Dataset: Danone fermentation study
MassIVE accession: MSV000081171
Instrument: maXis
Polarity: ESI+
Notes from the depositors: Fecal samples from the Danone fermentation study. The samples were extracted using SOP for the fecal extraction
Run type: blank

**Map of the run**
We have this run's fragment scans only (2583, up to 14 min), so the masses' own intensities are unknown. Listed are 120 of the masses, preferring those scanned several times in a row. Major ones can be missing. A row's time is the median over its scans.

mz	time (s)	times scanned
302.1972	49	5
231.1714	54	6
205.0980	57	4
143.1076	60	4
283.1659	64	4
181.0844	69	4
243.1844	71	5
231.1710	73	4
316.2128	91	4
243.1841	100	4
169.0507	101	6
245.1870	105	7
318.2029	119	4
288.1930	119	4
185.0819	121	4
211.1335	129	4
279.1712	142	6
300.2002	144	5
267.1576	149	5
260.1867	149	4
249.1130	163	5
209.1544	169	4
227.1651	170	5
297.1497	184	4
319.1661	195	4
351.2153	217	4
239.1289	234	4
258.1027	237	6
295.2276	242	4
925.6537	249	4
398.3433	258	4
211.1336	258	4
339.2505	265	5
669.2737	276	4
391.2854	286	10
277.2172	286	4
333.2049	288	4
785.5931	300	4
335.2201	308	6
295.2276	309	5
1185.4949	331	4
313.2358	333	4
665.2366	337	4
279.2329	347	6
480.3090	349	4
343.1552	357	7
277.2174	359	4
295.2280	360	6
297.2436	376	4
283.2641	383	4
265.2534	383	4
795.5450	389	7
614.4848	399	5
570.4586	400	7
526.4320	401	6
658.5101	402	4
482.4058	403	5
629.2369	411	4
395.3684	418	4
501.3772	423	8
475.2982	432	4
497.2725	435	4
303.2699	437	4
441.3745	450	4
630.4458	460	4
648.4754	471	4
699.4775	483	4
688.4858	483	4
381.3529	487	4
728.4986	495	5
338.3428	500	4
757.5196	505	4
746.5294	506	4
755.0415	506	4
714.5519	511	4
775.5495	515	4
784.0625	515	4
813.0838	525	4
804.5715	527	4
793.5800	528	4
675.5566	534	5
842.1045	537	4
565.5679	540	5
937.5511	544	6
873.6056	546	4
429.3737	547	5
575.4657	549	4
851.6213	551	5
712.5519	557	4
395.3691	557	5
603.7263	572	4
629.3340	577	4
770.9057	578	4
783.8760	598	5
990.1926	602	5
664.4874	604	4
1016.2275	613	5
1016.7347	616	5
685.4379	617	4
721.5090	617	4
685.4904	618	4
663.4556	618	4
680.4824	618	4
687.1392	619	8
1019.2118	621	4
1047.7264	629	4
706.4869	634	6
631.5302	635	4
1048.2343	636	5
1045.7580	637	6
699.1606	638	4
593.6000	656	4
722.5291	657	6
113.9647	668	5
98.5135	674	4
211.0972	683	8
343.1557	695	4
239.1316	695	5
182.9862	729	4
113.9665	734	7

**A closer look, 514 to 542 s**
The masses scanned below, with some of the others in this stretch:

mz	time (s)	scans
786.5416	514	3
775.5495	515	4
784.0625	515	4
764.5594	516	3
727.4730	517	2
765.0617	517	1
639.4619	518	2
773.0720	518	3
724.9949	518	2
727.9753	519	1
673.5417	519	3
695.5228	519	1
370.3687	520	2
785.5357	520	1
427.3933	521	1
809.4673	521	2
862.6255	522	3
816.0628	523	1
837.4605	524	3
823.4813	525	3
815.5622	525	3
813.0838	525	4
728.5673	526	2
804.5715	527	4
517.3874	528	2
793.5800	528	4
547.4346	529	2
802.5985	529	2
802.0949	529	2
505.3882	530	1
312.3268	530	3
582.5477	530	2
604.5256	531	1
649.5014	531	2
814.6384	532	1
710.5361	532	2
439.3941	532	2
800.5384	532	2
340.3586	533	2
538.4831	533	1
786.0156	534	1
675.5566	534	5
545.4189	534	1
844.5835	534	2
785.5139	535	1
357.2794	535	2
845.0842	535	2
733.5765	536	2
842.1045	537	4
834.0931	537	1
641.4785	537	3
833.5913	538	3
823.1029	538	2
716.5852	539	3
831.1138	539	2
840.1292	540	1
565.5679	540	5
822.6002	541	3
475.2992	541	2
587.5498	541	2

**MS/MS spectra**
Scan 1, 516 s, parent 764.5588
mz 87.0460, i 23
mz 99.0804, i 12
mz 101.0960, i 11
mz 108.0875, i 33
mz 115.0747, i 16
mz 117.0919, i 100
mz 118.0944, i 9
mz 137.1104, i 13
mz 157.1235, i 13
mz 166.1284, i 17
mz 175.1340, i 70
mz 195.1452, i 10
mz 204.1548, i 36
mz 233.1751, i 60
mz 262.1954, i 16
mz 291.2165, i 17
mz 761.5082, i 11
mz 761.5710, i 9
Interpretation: A weak lead: PC 36:4, C44H80NO8P, [M+H-H2O]+. A better scan would help confirm this.
Peaks:
  m/z 99.0804 C6H11O+
  m/z 101.0960 C6H13O+
  m/z 117.0919 C6H13O2+
  m/z 157.1235 C9H17O2+
  m/z 175.1340 C9H19O3+
  m/z 233.1751 C12H25O4+

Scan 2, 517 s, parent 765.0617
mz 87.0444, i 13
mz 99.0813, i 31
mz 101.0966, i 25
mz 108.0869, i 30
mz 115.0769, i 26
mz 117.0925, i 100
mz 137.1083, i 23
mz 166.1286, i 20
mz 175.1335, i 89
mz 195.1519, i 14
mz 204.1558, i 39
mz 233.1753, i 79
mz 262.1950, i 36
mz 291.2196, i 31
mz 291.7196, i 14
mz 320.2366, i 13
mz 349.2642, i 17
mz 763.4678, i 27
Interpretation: Low-mass fragments fit 137.1083 C8H13N2+, 117.0925 C6H13O2+, 115.0769 C6H11O2+, 87.0444 C4H7O2+. Formula: undetermined. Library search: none.

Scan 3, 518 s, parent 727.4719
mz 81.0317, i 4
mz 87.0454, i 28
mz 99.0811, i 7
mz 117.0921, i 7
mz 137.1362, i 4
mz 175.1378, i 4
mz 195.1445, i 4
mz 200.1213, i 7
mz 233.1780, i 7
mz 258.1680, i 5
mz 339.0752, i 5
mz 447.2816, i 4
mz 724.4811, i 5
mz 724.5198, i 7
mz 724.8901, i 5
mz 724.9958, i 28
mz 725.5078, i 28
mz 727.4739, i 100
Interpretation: Low-mass fragments fit 117.0921 C6H13O2+, 87.0454 C4H7O2+. Formula: undetermined. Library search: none.

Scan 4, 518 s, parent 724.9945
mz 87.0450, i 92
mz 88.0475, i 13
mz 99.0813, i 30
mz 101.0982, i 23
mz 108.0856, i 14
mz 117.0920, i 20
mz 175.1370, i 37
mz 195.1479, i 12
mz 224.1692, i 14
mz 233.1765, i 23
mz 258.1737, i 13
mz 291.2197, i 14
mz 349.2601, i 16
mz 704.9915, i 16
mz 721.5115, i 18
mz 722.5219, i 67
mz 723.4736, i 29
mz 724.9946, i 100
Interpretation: Mass differences fit HF to 704.9915. Low-mass fragments fit 87.0450 C4H7O2+. Formula: undetermined. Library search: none.

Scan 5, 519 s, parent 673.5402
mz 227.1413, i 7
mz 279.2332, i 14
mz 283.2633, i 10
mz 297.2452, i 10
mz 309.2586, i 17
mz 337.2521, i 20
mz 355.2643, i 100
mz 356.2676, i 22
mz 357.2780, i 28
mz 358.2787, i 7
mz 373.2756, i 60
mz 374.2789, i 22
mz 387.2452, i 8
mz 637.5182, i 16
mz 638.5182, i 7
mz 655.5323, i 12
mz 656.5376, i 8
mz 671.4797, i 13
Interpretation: C42H73O6+; most likely C42H72O6 as [M+H]+. No structure assigned. Likely class: Steroids and steroid derivatives.
Peaks:
  m/z 279.2332 C18H31O2+
  m/z 283.2633 C18H35O2+
  m/z 297.2452 C18H33O3+
  m/z 309.2586 C23H33+
  m/z 337.2521 C24H33O+
  m/z 355.2643 C24H35O2+
  m/z 373.2756 C24H37O3+
  m/z 637.5182 C42H69O4+ loss of 2 H2O
  m/z 655.5323 C42H71O5+ loss of H2O

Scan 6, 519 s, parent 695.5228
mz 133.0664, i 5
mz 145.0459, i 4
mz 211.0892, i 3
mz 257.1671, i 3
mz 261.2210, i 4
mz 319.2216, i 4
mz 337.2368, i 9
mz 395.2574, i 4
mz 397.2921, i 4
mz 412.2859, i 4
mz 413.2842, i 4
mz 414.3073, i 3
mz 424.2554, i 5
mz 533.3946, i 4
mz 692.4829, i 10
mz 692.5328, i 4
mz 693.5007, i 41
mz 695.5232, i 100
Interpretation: Appears at about the same time as scan 5, and the two masses fit one molecule, C42H72O6, as [M+H]+ there and [M+Na]+ here. So this ion is probably C42H72NaO6+.

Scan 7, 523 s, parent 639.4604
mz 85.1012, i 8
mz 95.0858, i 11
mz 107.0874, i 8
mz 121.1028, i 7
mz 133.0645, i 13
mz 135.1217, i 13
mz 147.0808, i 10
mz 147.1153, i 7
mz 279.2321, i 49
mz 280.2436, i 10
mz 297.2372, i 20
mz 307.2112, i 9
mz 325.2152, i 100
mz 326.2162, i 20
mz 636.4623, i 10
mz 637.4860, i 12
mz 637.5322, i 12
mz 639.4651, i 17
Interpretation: Low-mass fragments fit 121.1028 C9H13+, 95.0858 C7H11+, 85.1012 C6H13+. Formula: undetermined. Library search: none.

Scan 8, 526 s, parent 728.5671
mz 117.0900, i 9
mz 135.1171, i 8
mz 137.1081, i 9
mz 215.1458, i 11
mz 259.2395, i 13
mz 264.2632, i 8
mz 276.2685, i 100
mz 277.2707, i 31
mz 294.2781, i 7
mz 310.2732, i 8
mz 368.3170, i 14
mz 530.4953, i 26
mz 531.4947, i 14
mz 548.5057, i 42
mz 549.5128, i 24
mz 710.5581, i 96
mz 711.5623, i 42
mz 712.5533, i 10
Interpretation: Lipid HexCer 35:2;O3 (C41H77NO9, [M+H]+); chains and positions are not fixed.
Peaks:
  m/z 135.1171 C10H15+
  m/z 276.2685 C19H34N+
  m/z 368.3170 C22H42NO3+
  m/z 530.4953 C35H64NO2+
  m/z 531.4947 C39H63+
  m/z 548.5057 C35H66NO3+
  m/z 710.5581 C41H76NO8+ loss of H2O

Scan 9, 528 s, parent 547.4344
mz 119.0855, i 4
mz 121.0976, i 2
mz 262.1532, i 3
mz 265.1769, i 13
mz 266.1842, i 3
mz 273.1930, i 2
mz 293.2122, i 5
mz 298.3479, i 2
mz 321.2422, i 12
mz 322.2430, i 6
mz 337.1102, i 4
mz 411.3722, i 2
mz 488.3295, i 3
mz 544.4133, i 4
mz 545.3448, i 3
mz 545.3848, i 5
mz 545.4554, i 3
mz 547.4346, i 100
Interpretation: Ion formula probably C32H60NaO5+.

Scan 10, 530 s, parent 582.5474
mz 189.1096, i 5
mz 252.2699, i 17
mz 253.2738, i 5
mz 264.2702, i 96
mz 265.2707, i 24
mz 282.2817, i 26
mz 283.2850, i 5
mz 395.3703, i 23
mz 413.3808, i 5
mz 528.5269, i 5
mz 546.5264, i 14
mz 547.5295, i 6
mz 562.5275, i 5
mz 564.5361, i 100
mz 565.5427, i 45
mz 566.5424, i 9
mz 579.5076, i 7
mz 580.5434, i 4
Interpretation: C36H72NO4+; most likely C36H71NO4 as [M+H]+. No structure assigned. Likely class: Sphingolipids.
Peaks:
  m/z 252.2699 C17H34N+
  m/z 264.2702 C18H34N+
  m/z 282.2817 C18H36NO+
  m/z 546.5264 C36H68NO2+ loss of 2 H2O
  m/z 564.5361 C36H70NO3+ loss of H2O

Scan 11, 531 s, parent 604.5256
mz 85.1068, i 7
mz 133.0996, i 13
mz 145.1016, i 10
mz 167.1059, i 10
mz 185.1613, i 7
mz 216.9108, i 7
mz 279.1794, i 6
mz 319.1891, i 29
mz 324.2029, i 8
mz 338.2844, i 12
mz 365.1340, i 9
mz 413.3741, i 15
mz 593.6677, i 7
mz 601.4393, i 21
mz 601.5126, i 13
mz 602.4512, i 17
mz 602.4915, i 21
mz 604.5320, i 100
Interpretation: Appears at about the same time as scan 10, and the two masses fit one molecule, C36H71NO4, as [M+H]+ there and [M+Na]+ here. So this ion is probably C36H71NNaO4+.

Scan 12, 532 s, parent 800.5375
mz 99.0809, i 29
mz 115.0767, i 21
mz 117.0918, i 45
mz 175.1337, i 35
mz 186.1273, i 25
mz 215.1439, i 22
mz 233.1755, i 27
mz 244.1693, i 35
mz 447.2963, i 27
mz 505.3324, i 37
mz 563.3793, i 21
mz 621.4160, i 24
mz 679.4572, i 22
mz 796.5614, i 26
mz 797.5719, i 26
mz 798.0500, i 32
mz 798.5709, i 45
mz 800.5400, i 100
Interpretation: Low-mass fragments fit 115.0767 C6H11O2+. Formula: undetermined. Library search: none.

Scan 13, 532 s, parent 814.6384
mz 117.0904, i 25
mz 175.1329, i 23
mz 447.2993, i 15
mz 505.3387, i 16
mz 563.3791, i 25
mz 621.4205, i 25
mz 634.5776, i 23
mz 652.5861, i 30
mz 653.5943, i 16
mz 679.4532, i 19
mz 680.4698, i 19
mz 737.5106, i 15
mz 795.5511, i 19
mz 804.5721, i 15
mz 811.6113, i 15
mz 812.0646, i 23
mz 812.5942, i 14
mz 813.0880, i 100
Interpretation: Ion formula probably C46H88NO10+.

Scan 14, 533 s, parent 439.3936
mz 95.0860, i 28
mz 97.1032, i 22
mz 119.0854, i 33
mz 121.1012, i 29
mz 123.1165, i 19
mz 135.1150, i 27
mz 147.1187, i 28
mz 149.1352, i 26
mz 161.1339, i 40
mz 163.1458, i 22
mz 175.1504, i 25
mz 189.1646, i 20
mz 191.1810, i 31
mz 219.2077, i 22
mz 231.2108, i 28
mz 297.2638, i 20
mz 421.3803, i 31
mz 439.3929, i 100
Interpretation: Composition C31H51O+; not identified further.

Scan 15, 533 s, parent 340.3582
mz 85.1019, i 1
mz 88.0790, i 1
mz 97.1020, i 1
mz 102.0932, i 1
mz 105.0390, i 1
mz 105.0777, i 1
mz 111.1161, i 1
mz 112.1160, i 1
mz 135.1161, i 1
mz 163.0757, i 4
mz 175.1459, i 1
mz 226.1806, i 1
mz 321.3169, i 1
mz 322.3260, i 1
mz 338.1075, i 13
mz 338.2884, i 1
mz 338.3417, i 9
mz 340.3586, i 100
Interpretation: Ion formula probably C22H46NO+.

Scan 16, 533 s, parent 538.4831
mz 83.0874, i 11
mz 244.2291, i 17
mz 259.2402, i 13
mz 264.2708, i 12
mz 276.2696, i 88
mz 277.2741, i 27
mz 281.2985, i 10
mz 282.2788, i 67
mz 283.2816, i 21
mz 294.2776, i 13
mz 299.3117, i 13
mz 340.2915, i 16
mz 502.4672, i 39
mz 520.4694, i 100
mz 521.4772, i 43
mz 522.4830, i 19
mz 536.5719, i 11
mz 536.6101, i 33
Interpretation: Composition C33H64NO4+; not identified further.

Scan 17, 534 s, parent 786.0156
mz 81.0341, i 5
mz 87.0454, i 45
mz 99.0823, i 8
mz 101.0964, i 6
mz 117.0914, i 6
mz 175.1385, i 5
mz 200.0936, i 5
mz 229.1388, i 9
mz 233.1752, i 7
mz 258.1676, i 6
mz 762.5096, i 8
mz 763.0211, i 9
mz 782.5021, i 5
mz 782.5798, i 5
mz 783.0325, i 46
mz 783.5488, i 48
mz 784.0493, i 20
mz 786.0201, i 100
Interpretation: Low-mass fragments fit 87.0454 C4H7O2+. Formula: undetermined. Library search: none.

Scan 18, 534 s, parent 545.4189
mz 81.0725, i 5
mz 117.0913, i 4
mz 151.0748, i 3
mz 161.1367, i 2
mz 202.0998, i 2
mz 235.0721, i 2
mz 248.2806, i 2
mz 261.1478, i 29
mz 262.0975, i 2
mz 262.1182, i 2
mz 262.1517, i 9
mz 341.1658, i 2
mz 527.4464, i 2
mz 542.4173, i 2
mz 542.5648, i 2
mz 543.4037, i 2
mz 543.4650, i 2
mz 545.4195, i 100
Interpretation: Ion formula probably C34H57O5+. A better scan would help confirm this.

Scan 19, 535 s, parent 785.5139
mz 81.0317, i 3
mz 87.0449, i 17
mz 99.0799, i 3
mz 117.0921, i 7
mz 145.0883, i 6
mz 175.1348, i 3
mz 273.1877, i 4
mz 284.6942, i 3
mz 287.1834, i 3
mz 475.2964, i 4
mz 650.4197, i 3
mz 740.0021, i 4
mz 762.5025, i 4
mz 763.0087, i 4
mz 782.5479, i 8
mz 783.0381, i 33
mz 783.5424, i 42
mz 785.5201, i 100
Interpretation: Low-mass fragments fit 117.0921 C6H13O2+, 87.0449 C4H7O2+. Formula: undetermined. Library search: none.

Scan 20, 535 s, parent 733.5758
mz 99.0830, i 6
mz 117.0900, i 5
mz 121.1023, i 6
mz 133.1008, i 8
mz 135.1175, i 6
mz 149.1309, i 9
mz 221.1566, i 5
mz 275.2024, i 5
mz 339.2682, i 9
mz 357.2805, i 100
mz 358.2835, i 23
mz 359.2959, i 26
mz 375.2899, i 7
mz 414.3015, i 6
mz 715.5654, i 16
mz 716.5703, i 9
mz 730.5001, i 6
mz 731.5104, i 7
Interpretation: C48H77O5+; most likely C48H76O5 as [M+H]+. No structure assigned. Likely class: Steroids and steroid derivatives. A better scan would help confirm this.
Peaks:
  m/z 121.1023 C9H13+
  m/z 133.1008 C10H13+
  m/z 135.1175 C10H15+
  m/z 275.2024 C18H27O2+
  m/z 339.2682 C24H35O+
  m/z 357.2805 C24H37O2+
  m/z 359.2959 C24H39O2+
  m/z 375.2899 C24H39O3+
  m/z 715.5654 C48H75O4+ loss of H2O
Chance of each structure for C48H76O5 [M+H]+:
  CCC=CCC=CCC=CCC=CCC=CCCCCCCCC(=O)OC1CCC2(C)C(CCC3C2CC(O)C2(C)C(C(C)CCC(=O)O)CCC32)C1, p=0.11
  something else, p=0.89

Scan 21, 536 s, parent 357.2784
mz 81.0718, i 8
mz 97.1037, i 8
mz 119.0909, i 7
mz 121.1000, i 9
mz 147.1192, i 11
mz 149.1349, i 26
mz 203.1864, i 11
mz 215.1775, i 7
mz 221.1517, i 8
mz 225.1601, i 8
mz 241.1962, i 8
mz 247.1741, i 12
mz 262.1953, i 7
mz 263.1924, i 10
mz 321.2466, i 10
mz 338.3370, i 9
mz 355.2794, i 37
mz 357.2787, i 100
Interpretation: Composition C24H37O2+; not identified further. A better scan would help confirm this.

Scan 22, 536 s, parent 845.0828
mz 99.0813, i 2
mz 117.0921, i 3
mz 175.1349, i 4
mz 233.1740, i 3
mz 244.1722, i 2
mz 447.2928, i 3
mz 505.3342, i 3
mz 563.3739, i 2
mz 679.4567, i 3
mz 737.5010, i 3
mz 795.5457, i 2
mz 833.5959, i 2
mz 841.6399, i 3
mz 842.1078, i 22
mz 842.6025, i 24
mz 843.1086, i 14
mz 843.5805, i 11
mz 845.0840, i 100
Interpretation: Low-mass fragments fit 117.0921 C6H13O2+. Formula: undetermined. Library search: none.

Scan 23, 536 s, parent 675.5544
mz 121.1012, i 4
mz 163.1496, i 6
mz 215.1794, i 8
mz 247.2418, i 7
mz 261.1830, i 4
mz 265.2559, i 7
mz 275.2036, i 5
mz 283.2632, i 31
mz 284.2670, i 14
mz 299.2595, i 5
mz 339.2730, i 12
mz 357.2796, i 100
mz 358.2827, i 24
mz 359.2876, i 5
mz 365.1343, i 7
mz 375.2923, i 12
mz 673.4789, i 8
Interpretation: C42H75O6+; most likely C42H74O6 as [M+H]+. No structure assigned. Likely class: Steroids and steroid derivatives.
Peaks:
  m/z 121.1012 C9H13+
  m/z 163.1496 C12H19+
  m/z 215.1794 C16H23+
  m/z 247.2418 C18H31+
  m/z 265.2559 C18H33O+
  m/z 275.2036 C18H27O2+
  m/z 283.2632 C18H35O2+
  m/z 299.2595 C18H35O3+
  m/z 357.2796 C24H37O2+
  m/z 375.2923 C24H39O3+
Chance of each structure for C42H74O6 [M+H]+:
  CCCCCCC(O)CCCCCCCCCCC(=O)OC1CCC2(C)C(CCC3C2CC(O)C2(C)C(C(C)CCC(=O)O)CCC32)C1 (in silico), p=0.08
  CCCCCCC(O)CCCCCCCCCCC(=O)OC1CCC2(C)C(C1)CC(O)C1C2CCC2(C)C(C(C)CCC(=O)O)CCC12 (in silico), p=0.06
  something else, p=0.86

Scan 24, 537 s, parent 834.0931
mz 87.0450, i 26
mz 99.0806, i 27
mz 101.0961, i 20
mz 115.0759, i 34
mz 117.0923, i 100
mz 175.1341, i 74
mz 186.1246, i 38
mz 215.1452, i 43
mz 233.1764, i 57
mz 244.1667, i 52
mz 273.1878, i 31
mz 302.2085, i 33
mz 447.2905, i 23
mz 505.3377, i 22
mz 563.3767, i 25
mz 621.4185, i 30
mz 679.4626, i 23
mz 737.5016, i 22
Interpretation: Low-mass fragments fit 117.0923 C6H13O2+, 87.0450 C4H7O2+. Formula: undetermined. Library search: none.

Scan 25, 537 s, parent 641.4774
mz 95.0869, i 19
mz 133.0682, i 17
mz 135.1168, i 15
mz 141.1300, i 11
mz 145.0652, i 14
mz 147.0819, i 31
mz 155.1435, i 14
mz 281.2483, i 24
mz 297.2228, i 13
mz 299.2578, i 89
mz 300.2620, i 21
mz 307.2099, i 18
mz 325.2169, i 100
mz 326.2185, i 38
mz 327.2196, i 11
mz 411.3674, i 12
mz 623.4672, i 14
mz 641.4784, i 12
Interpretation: Ion formula probably C40H65O6+.
Peaks:
  m/z 95.0869 C7H11+
  m/z 135.1168 C10H15+
  m/z 145.0652 C10H9O+
  m/z 147.0819 C10H11O+
  m/z 155.1435 C10H19O+
  m/z 281.2483 C18H33O2+
  m/z 297.2228 C21H29O+
  m/z 299.2578 C18H35O3+
  m/z 325.2169 C22H29O2+
  m/z 623.4672 C40H63O5+ loss of H2O
  m/z 641.4784 C40H65O6+ (precursor)

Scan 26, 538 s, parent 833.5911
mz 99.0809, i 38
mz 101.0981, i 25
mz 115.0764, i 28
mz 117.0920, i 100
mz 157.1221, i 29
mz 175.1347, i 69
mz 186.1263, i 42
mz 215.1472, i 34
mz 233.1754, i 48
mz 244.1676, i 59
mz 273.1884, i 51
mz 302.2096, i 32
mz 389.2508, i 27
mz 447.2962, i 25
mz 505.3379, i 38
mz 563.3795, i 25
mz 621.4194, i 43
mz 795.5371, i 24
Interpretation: Low-mass fragments fit 115.0764 C6H11O2+. Formula: undetermined. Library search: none.

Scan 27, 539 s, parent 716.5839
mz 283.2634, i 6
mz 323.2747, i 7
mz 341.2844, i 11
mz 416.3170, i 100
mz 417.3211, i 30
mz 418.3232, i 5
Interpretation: C44H78NO6+; most likely C44H77NO6 as [M+H]+. No structure assigned. Likely class: Steroids and steroid derivatives.
Peaks:
  m/z 283.2634 C18H35O2+
  m/z 323.2747 C24H35+
  m/z 341.2844 C24H37O+
  m/z 416.3170 C26H42NO3+
Chance of each structure for C44H77NO6 [M+H]+:
  CCCCCCC(O)CCCCCCCCCCC(=O)OC1CCC2(C)C(CCC3C2CCC2(C)C(C(C)CCC(=O)NCC(=O)O)CCC32)C1 (in silico), p=0.17
  something else, p=0.83

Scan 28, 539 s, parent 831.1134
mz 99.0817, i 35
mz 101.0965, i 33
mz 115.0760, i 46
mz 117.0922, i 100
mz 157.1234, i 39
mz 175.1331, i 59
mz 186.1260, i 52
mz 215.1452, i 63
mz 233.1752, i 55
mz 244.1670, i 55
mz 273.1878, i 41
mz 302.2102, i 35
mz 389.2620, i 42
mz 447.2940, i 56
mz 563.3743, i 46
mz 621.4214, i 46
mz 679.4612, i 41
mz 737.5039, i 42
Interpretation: Low-mass fragments fit 117.0922 C6H13O2+, 99.0817 C6H11O+. Formula: undetermined. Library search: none.

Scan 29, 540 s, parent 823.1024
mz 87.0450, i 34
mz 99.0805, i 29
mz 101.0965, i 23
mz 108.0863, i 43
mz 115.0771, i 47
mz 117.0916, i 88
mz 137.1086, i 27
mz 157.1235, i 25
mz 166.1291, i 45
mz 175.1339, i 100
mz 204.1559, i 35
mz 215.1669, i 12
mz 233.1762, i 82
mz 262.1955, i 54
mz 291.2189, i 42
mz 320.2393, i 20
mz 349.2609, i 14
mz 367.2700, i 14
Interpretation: Low-mass fragments fit 157.1235 C9H17O2+, 137.1086 C8H13N2+, 87.0450 C4H7O2+. Formula: undetermined. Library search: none.

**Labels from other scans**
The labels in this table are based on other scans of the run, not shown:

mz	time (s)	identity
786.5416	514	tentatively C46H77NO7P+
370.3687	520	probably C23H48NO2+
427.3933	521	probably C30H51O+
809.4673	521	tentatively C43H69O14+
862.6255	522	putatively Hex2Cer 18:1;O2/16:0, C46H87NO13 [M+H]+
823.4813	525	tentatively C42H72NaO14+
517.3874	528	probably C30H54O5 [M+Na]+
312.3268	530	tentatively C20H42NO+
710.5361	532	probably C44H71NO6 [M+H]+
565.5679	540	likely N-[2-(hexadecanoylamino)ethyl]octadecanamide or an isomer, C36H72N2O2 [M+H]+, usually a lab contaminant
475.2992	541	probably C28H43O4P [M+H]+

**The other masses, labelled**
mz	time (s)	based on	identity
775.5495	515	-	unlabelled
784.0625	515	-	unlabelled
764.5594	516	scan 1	tentatively PC 36:4, C44H80NO8P [M+H-H2O]+
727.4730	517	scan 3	unlabelled
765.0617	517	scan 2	unlabelled
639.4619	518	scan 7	unlabelled
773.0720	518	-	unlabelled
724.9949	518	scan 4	unlabelled
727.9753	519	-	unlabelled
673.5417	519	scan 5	probably C42H72O6 [M+H]+
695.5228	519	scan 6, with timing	probably [M+Na]+ of the molecule that gives 673.5417 (C42H72O6)
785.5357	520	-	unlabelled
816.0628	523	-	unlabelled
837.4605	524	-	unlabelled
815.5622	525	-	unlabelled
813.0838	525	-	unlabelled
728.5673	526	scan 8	HexCer 35:2;O3, C41H77NO9 [M+H]+
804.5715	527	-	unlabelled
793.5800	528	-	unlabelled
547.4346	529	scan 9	tentatively C32H60NaO5+
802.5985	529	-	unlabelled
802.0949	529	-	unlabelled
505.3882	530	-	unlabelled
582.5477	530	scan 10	probably C36H71NO4 [M+H]+
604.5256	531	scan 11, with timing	probably [M+Na]+ of the molecule that gives 582.5477 (C36H71NO4)
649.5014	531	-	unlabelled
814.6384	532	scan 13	tentatively C46H88NO10+
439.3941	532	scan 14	probably C31H51O+
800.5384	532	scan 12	unlabelled
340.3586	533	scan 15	tentatively C22H46NO+
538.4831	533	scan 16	probably C33H64NO4+
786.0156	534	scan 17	unlabelled
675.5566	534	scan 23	probably C42H74O6 [M+H]+
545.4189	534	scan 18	tentatively C34H57O5+
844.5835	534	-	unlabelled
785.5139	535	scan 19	unlabelled
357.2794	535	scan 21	probably C24H37O2+
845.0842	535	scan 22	unlabelled
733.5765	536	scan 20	probably C48H76O5 [M+H]+
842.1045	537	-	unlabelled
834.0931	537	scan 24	unlabelled
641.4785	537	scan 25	tentatively C40H65O6+
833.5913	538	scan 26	unlabelled
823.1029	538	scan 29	unlabelled
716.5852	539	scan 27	probably C44H77NO6 [M+H]+
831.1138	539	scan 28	unlabelled
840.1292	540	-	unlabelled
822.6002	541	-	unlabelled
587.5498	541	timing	probably [M+Na]+ of the molecule that gives 565.5679 (likely N-[2-(hexadecanoylamino)ethyl]octadecanamide or an isomer), usually a lab contaminant

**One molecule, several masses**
- At 519 s, 2 masses probably come from one molecule, C42H72O6: 673.5417 [M+H]+ and 695.5228 [M+Na]+.
- At 530 s, 2 masses probably come from one molecule, C36H71NO4: 582.5477 [M+H]+ and 604.5256 [M+Na]+.
- At 540 s, 2 masses probably come from one molecule, likely N-[2-(hexadecanoylamino)ethyl]octadecanamide or an isomer (C36H72N2O2), usually a lab contaminant: 565.5679 [M+H]+ and 587.5498 [M+Na]+.